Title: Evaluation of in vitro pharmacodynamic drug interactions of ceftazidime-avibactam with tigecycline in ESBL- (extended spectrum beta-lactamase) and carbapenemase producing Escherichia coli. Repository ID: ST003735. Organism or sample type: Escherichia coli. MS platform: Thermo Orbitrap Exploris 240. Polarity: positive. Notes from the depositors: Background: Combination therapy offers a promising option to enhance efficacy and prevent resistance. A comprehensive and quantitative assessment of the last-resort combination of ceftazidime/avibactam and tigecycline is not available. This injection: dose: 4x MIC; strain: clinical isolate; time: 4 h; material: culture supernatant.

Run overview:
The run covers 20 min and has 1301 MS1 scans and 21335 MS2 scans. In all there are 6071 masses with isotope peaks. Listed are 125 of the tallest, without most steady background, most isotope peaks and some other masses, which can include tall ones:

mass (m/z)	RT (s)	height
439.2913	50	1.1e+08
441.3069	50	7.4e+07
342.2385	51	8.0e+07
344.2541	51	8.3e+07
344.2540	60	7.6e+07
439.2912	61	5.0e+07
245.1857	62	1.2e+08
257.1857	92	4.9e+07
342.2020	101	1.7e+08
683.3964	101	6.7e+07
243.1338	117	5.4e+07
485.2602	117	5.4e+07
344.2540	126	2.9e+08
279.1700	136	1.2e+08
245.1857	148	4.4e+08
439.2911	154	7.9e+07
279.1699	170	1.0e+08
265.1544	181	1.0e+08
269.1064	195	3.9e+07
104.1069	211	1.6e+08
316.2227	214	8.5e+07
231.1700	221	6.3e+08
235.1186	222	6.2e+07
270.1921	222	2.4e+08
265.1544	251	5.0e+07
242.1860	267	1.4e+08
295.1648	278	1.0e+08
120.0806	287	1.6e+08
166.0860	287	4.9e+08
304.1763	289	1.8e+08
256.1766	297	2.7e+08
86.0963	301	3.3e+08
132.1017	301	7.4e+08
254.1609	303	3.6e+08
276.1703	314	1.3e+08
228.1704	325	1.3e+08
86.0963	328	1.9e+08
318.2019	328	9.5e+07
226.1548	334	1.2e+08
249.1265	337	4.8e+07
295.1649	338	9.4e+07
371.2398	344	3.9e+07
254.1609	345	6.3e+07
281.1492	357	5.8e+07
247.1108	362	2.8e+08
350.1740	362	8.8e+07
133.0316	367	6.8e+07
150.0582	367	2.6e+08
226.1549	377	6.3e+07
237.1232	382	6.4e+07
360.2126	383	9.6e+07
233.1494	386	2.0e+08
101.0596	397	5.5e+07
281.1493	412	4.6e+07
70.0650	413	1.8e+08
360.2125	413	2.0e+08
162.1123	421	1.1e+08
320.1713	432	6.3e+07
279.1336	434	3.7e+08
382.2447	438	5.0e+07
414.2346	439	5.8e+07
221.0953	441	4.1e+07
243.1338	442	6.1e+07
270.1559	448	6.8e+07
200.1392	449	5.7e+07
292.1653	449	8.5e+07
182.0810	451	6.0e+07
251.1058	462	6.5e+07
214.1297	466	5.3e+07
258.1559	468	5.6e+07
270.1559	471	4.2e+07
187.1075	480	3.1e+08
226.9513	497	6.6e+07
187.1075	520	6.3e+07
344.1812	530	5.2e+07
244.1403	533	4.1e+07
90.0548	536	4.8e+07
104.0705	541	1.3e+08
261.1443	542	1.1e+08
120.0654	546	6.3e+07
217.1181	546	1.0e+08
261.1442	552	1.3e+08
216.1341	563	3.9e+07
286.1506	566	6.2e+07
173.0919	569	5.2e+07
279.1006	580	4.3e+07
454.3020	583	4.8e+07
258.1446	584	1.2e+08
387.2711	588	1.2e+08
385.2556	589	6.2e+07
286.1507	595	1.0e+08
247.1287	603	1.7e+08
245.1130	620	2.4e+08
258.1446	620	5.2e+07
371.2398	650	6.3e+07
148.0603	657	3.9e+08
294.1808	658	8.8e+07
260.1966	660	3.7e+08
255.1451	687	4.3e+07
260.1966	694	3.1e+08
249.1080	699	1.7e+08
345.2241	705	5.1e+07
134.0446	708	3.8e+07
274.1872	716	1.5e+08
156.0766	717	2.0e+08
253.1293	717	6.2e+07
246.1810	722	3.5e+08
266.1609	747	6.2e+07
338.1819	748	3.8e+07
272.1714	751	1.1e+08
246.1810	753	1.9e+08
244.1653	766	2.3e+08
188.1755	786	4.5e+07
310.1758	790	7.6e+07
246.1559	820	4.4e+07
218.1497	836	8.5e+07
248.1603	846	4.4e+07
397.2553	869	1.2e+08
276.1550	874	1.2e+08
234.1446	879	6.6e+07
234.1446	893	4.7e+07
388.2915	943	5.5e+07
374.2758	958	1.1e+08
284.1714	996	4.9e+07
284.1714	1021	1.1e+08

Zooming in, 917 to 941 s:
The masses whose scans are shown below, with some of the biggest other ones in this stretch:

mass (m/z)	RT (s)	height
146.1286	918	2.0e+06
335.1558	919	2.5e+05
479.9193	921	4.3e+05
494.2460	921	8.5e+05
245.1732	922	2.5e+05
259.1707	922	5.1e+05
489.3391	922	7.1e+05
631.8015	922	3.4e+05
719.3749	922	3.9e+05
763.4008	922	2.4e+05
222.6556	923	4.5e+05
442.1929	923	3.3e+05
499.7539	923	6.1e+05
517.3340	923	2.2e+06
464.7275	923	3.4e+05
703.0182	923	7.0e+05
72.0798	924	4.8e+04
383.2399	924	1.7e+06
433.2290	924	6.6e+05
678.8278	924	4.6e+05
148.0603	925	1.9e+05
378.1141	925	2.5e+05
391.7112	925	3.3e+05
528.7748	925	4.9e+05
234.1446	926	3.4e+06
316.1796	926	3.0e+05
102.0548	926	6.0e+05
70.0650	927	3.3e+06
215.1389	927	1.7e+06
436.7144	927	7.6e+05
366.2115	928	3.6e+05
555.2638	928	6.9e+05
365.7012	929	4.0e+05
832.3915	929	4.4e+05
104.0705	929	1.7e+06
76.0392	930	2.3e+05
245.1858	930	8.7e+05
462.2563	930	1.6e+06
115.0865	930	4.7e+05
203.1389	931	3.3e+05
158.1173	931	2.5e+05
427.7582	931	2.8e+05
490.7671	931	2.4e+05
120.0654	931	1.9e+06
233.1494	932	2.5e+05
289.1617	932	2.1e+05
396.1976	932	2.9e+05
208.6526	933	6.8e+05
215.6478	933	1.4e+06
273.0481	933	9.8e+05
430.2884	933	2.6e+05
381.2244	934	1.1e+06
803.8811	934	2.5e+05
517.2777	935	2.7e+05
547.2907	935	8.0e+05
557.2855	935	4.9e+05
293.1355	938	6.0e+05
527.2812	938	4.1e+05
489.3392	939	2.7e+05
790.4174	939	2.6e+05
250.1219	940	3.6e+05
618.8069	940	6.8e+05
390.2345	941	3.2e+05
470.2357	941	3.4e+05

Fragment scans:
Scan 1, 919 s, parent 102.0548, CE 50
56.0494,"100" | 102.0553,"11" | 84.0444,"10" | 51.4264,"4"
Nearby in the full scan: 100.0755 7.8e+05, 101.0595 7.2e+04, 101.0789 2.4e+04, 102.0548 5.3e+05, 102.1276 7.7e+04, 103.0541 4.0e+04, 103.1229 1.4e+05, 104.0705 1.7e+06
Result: Composition C4H8NO2+; not identified further. Possibly formed in the source. Confidence 1.00.
Fragment ions:
56.0494 = C3H6N+ (CH2O2 lost)
84.0444 = C4H6NO+ (H2O lost)
102.0553 = C4H8NO2+ (precursor)

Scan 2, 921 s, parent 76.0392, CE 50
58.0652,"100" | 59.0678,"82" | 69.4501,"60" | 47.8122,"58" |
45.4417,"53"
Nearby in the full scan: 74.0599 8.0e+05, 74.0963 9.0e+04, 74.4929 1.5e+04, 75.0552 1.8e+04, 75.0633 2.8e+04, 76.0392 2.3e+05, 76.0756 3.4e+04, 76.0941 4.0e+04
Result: Ion formula probably C2H6NO2+. Some main peaks are unassigned, so the spectrum may be mixed.

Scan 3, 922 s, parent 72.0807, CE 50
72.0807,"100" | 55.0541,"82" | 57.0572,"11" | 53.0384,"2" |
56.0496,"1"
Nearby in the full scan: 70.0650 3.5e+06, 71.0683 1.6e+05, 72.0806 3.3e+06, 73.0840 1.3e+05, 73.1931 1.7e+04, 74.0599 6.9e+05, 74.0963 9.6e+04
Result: Composition C4H10N+; not identified further. Possibly formed in the source. Confidence 1.00.
Fragment ions:
55.0541 = C4H7+ (NH3 lost)
72.0807 = C4H10N+ (precursor)

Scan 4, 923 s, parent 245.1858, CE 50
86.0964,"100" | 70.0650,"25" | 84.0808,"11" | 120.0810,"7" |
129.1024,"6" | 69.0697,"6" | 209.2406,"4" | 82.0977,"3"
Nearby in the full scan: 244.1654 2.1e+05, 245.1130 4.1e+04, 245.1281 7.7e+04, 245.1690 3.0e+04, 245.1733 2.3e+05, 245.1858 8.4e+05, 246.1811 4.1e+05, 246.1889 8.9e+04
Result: Tentatively H-Leu-Ile-OH, CCC(C)C(NC(=O)C(N)CC(C)C)C(=O)O or a related isomer (C12H24N2O3, [M+H]+). Confidence 0.56. Class: Carboxylic acids and derivatives.
Fragment ions:
69.0697 = C5H9+ (C7H16N2O3 lost)
70.0650 = C4H8N+ (C8H17NO3 lost)
84.0808 = C5H10N+ (C7H15NO3 lost)
86.0964 = C5H12N+ (C7H13NO3 lost)
120.0810 = C8H10N+
129.1024 = C6H13N2O+ (C6H12O2 lost)

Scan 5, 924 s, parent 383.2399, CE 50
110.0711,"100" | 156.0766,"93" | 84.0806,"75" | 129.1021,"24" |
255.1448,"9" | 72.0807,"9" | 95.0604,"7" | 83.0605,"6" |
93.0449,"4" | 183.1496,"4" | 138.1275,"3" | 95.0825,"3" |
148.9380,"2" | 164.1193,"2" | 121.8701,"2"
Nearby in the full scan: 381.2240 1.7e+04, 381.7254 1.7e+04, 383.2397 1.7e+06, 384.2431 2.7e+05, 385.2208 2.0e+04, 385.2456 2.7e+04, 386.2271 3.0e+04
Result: Tentatively CC(C)C(NC(=O)C(N)CCCCN)C(=O)NC(Cc1cnc[nH]1)C(=O)O or a related isomer (C17H30N6O4, [M+H]+). Confidence 0.62. Class: Polypeptides.
Fragment ions:
72.0807 = C4H10N+
83.0605 = C4H7N2+
84.0806 = C5H10N+
93.0449 = C5H5N2+
95.0604 = C5H7N2+
110.0711 = C5H8N3+
129.1021 = C6H13N2O+
156.0766 = C6H10N3O2+
255.1448 = C11H19N4O3+ (C6H12N2O lost)

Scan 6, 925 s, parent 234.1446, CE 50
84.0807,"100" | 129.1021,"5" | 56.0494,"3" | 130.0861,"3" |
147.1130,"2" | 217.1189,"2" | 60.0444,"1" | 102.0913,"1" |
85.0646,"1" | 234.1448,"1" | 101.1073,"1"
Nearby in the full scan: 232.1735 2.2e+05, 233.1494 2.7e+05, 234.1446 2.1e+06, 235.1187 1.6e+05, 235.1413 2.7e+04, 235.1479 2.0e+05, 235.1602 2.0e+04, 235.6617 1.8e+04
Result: [M+H]+ of C9H19N3O4; probably Seryl-lysine, NCCCCC(NC(=O)C(N)CO)C(=O)O or a near isomer. Confidence 0.77. Class: Carboxylic acids and derivatives.
Fragment ions:
84.0807 = C5H10N+ (C4H10N2O4 lost)
129.1021 = C6H13N2O+ (C3H7NO3 lost)
234.1448 = C9H20N3O4+ (precursor)

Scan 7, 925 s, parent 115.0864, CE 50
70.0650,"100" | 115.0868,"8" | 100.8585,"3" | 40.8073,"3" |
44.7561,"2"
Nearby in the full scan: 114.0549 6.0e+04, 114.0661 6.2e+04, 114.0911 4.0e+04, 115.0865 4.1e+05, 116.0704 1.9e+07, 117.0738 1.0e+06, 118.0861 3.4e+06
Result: Composition C5H11N2O+; not identified further. Confidence 0.98. Class: Carboxylic acids and derivatives. This scan alone may not settle the call.
Fragment ions:
70.0650 = C4H8N+ (CH3NO lost)
115.0868 = C5H11N2O+ (precursor)

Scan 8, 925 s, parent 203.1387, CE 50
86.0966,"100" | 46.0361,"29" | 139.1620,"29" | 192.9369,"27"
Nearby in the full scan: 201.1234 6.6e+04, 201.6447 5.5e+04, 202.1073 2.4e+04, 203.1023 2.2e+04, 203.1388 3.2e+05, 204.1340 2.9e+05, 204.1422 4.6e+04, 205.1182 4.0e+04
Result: Ion formula probably C9H19N2O3+. Confidence 0.79. Class: Carboxylic acids and derivatives.
Candidates for C9H18N2O3 [M+H]+, with the chance of each:
Leu-ala, CC(C)CC(N)C(=O)NC(C)C(=O)O 0.41
none of these 0.59
Fragment ions:
86.0966 = C5H12N+ (C4H7NO3 lost)

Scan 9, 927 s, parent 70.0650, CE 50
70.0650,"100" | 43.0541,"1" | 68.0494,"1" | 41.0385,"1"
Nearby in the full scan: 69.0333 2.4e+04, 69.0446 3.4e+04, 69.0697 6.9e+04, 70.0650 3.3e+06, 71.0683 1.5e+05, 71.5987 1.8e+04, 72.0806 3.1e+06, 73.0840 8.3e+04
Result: Composition C4H8N+; not identified further. Confidence 0.99.
Fragment ions:
41.0385 = C3H5+ (CH3N lost)
43.0541 = C3H7+ (HCN lost)
70.0650 = C4H8N+ (precursor)

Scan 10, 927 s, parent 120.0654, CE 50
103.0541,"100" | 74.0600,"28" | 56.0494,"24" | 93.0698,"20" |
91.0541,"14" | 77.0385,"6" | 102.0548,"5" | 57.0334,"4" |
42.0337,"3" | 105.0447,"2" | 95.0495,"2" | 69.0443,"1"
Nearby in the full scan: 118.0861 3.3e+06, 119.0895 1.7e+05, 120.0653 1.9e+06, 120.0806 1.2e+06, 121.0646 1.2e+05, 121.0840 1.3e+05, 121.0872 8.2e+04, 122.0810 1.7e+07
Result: Composition C4H10NO3+; not identified further.

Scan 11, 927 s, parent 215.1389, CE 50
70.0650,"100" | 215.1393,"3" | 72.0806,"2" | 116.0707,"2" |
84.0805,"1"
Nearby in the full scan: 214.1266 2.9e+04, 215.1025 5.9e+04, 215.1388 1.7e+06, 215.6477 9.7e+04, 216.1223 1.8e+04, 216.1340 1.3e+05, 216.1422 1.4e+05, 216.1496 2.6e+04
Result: [M+H]+ of C10H18N2O3; probably H-Pro-Val-OH, CC(C)C(NC(=O)C1CCCN1)C(=O)O or a near isomer. Confidence 0.78. Class: Carboxylic acids and derivatives.
Fragment ions:
70.0650 = C4H8N+ (C6H11NO3 lost)
215.1393 = C10H19N2O3+ (precursor)

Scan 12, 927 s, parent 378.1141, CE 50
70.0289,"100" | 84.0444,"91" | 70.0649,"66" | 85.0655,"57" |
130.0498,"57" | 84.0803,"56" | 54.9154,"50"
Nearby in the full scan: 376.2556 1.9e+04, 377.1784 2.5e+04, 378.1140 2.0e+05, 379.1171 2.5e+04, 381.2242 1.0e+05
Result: Ion C13H20N3O10+, likely [M+H]+ of C13H19N3O10; structure open. This scan alone may not settle the call. Confidence 0.91.
Candidates for C13H19N3O10 [M+H]+, with the chance of each:
Asp-Asp-Glu, NC(CC(=O)O)C(=O)NC(CC(=O)O)C(=O)NC(CCC(=O)O)C(=O)O 0.27
Asp-Glu-Asp, NC(CC(=O)O)C(=O)NC(CCC(=O)O)C(=O)NC(CC(=O)O)C(=O)O 0.08
NC(CC(=O)OC(=O)CCC(N)C(=O)OC(=O)CC(N)C(=O)O)C(=O)O 0.06
none of these 0.59
Fragment ions:
70.0289 = C3H4NO+
70.0649 = C4H8N+
84.0444 = C4H6NO+
84.0803 = C5H10N+
85.0655 = C5H9O+
130.0498 = C5H8NO3+

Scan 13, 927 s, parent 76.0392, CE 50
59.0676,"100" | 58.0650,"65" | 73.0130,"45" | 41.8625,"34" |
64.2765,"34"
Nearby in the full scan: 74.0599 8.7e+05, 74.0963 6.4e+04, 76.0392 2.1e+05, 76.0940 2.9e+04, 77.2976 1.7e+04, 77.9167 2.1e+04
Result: Ion formula probably C2H6NO2+. Some main peaks are unassigned, so the spectrum may be mixed.

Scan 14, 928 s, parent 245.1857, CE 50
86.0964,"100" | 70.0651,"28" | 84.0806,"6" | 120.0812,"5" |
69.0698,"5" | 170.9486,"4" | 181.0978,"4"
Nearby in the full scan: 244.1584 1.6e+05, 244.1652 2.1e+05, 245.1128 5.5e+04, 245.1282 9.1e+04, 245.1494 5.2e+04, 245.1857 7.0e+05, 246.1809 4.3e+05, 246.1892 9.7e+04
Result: Tentatively H-Leu-Ile-OH, CCC(C)C(NC(=O)C(N)CC(C)C)C(=O)O or a related isomer (C12H24N2O3, [M+H]+). Confidence 0.57. Class: Carboxylic acids and derivatives.
Fragment ions:
69.0698 = C5H9+ (C7H16N2O3 lost)
70.0651 = C4H8N+ (C8H17NO3 lost)
84.0806 = C5H10N+ (C7H15NO3 lost)
86.0964 = C5H12N+ (C7H13NO3 lost)
120.0812 = C8H10N+

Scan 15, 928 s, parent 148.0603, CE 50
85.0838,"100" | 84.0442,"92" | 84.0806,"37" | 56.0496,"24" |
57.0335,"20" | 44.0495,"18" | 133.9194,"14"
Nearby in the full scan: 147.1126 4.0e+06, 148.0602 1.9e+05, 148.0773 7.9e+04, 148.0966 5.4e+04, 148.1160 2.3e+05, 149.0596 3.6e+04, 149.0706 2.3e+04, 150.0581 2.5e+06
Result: Composition C5H10NO4+; not identified further. Confidence 1.00. Class: Carboxylic acids and derivatives. Possibly formed in the source. The spectrum may be mixed.
Fragment ions:
44.0495 = C2H6N+ (C3H4O4 lost)
56.0496 = C3H6N+ (C2H4O4 lost)
57.0335 = C3H5O+ (C2H5NO3 lost)
84.0442 = C4H6NO+ (CH2O2 + H2O lost)

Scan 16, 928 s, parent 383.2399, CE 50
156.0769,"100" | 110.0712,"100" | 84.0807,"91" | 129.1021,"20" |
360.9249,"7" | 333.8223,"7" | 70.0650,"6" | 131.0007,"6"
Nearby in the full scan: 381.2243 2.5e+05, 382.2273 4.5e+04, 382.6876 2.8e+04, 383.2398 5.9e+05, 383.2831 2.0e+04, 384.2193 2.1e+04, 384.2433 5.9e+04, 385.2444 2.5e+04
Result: Tentatively CC(C)C(NC(=O)C(N)CCCCN)C(=O)NC(Cc1cnc[nH]1)C(=O)O or a related isomer (C17H30N6O4, [M+H]+). Confidence 0.61. Class: Polypeptides.
Fragment ions:
70.0650 = C4H8N+
84.0807 = C5H10N+
110.0712 = C5H8N3+
129.1021 = C6H13N2O+
156.0769 = C6H10N3O2+

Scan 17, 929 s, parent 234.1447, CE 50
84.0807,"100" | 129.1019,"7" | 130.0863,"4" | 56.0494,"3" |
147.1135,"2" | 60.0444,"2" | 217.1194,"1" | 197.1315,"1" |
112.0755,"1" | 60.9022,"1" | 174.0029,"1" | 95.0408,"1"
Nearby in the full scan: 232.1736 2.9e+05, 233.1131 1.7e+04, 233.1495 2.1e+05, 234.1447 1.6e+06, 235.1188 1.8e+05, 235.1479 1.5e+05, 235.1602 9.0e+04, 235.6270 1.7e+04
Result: [M+H]+ of C9H19N3O4; probably Seryl-lysine, NCCCCC(NC(=O)C(N)CO)C(=O)O or a near isomer. Confidence 0.76. Class: Carboxylic acids and derivatives.
Fragment ions:
84.0807 = C5H10N+ (C4H10N2O4 lost)
129.1019 = C6H13N2O+ (C3H7NO3 lost)

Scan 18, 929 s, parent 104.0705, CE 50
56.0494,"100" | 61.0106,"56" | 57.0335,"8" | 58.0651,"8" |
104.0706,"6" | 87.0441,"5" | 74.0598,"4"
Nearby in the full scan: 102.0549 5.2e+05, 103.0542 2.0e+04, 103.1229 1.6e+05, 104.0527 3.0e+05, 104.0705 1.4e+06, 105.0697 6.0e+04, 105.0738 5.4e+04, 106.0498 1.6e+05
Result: Ion C4H10NO2+, likely [M+H]+ of C4H9NO2; structure open. Confidence 0.86.
Candidates for C4H9NO2 [M+H]+, with the chance of each:
(3-aminooxetan-3-yl)methanol, NC1(CO)COC1 0.11
none of these 0.89
Fragment ions:
56.0494 = C3H6N+ (CH4O2 lost)
57.0335 = C3H5O+ (CH5NO lost)
58.0651 = C3H8N+ (CH2O2 lost)
74.0598 = C3H8NO+ (CH2O lost)
87.0441 = C4H7O2+ (NH3 lost)
104.0706 = C4H10NO2+ (precursor)

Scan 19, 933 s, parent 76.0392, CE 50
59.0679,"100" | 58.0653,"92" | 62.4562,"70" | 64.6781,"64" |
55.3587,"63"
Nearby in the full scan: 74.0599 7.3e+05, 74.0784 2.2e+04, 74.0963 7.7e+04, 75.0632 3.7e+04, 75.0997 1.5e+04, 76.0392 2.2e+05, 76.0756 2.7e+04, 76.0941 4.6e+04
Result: Ion formula probably C2H6NO2+. Some main peaks are unassigned, so the spectrum may be mixed.

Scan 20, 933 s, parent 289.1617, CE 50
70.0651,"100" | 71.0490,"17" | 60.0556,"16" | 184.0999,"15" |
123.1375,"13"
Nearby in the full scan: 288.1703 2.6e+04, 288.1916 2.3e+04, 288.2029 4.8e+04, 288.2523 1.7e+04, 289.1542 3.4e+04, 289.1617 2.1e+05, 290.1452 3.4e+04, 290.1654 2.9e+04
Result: Ion C10H21N6O4+, likely [M+H]+ of C10H20N6O4; structure open. Confidence 0.93. Class: Carboxylic acids and derivatives. This scan alone may not settle the call.
Fragment ions:
70.0651 = C4H8N+
71.0490 = C4H7O+

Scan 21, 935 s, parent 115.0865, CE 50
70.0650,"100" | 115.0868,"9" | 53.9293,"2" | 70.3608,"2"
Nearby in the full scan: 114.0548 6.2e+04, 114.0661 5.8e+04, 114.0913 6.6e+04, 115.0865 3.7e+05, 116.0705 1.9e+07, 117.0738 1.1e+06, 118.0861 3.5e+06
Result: Composition C5H11N2O+; not identified further. Confidence 1.00. Class: Carboxylic acids and derivatives. Possibly formed in the source.
Fragment ions:
70.0650 = C4H8N+ (CH3NO lost)
115.0868 = C5H11N2O+ (precursor)

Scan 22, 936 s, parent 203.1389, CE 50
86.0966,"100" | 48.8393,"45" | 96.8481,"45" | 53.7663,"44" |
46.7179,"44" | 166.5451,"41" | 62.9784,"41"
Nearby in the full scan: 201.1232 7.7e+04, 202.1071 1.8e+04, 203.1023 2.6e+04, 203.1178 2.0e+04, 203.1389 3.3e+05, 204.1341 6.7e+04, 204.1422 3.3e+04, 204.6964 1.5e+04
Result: Composition C9H19N2O3+; not identified further. This scan alone may not settle the call. Some main peaks are unassigned, so the spectrum may be mixed.

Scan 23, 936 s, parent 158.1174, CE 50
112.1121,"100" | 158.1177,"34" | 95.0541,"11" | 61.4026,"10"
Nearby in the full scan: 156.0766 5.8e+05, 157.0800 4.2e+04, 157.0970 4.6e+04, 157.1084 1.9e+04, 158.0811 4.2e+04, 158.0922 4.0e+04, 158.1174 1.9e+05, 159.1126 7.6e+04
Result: Ion C8H16NO2+, likely [M+H]+ of C8H15NO2; structure open. Confidence 0.85. Class: Carboxylic acids and derivatives. This scan alone may not settle the call.
Fragment ions:
112.1121 = C7H14N+ (CH2O2 lost)
158.1177 = C8H16NO2+ (precursor)

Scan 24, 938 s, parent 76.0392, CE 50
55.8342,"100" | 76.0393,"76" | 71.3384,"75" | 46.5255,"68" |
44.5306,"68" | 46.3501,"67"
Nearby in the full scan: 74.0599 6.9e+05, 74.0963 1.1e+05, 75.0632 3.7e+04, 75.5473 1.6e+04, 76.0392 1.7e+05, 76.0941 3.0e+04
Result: Ion formula probably C2H6NO2+. This scan alone may not settle the call. Some main peaks are unassigned, so the spectrum may be mixed.

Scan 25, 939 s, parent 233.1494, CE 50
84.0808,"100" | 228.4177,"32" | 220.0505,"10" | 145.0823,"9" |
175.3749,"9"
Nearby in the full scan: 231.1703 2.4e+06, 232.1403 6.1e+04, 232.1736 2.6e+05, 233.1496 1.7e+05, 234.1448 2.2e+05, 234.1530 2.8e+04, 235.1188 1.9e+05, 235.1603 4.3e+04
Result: Composition C10H21N2O4+; not identified further. Confidence 0.98. Class: Carboxylic acids and derivatives.
Fragment ions:
84.0808 = C5H10N+ (C5H11NO4 lost)

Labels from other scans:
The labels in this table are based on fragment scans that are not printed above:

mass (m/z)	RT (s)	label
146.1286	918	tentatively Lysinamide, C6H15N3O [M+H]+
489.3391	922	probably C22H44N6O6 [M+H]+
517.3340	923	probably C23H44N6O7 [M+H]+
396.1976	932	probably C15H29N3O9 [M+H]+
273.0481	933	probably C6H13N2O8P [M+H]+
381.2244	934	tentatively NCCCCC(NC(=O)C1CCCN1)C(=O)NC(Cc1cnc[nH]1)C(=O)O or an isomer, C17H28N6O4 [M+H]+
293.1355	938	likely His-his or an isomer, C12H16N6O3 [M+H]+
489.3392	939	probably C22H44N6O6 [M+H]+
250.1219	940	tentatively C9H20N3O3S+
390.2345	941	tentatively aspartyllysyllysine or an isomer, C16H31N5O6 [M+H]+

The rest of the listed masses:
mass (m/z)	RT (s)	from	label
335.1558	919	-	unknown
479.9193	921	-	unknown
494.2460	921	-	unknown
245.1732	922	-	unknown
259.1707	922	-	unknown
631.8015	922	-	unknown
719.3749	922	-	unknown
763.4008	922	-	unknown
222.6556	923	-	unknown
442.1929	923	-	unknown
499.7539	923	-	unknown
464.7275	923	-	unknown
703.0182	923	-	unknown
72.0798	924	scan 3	C4H10N+
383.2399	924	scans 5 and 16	tentatively CC(C)C(NC(=O)C(N)CCCCN)C(=O)NC(Cc1cnc[nH]1)C(=O)O or an isomer, C17H30N6O4 [M+H]+
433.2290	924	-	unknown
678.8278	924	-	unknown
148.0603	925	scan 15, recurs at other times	C5H10NO4+ (the spectrum may be mixed) (perhaps background, or a peak's tail)
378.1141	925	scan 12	probably C13H19N3O10 [M+H]+
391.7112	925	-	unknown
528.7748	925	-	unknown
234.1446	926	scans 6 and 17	likely Seryl-lysine or an isomer, C9H19N3O4 [M+H]+
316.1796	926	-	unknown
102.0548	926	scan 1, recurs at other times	C4H8NO2+ (perhaps background, or a peak's tail)
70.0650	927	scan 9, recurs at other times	C4H8N+ (perhaps background, or a peak's tail)
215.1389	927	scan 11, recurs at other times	likely H-Pro-Val-OH or an isomer, C10H18N2O3 [M+H]+ (perhaps background, or a peak's tail)
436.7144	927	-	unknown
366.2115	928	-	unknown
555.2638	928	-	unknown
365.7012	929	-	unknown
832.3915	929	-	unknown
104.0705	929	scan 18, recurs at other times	probably C4H9NO2 [M+H]+ (perhaps background, or a peak's tail)
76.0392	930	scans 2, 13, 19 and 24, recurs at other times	tentatively C2H6NO2+ (the spectrum may be mixed) (perhaps background, or a peak's tail)
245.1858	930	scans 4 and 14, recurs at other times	tentatively H-Leu-Ile-OH or an isomer, C12H24N2O3 [M+H]+ (perhaps background, or a peak's tail)
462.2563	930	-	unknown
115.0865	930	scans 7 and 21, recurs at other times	probably C5H11N2O+ (perhaps background, or a peak's tail)
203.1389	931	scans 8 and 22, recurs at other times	tentatively C9H19N2O3+ (perhaps background, or a peak's tail)
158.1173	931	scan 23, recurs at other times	probably C8H15NO2 [M+H]+ (perhaps background, or a peak's tail)
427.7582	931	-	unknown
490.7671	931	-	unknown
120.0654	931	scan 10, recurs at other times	probably C4H10NO3+ (perhaps background, or a peak's tail)
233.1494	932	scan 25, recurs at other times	C10H21N2O4+ (perhaps background, or a peak's tail)
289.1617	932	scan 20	probably C10H20N6O4 [M+H]+
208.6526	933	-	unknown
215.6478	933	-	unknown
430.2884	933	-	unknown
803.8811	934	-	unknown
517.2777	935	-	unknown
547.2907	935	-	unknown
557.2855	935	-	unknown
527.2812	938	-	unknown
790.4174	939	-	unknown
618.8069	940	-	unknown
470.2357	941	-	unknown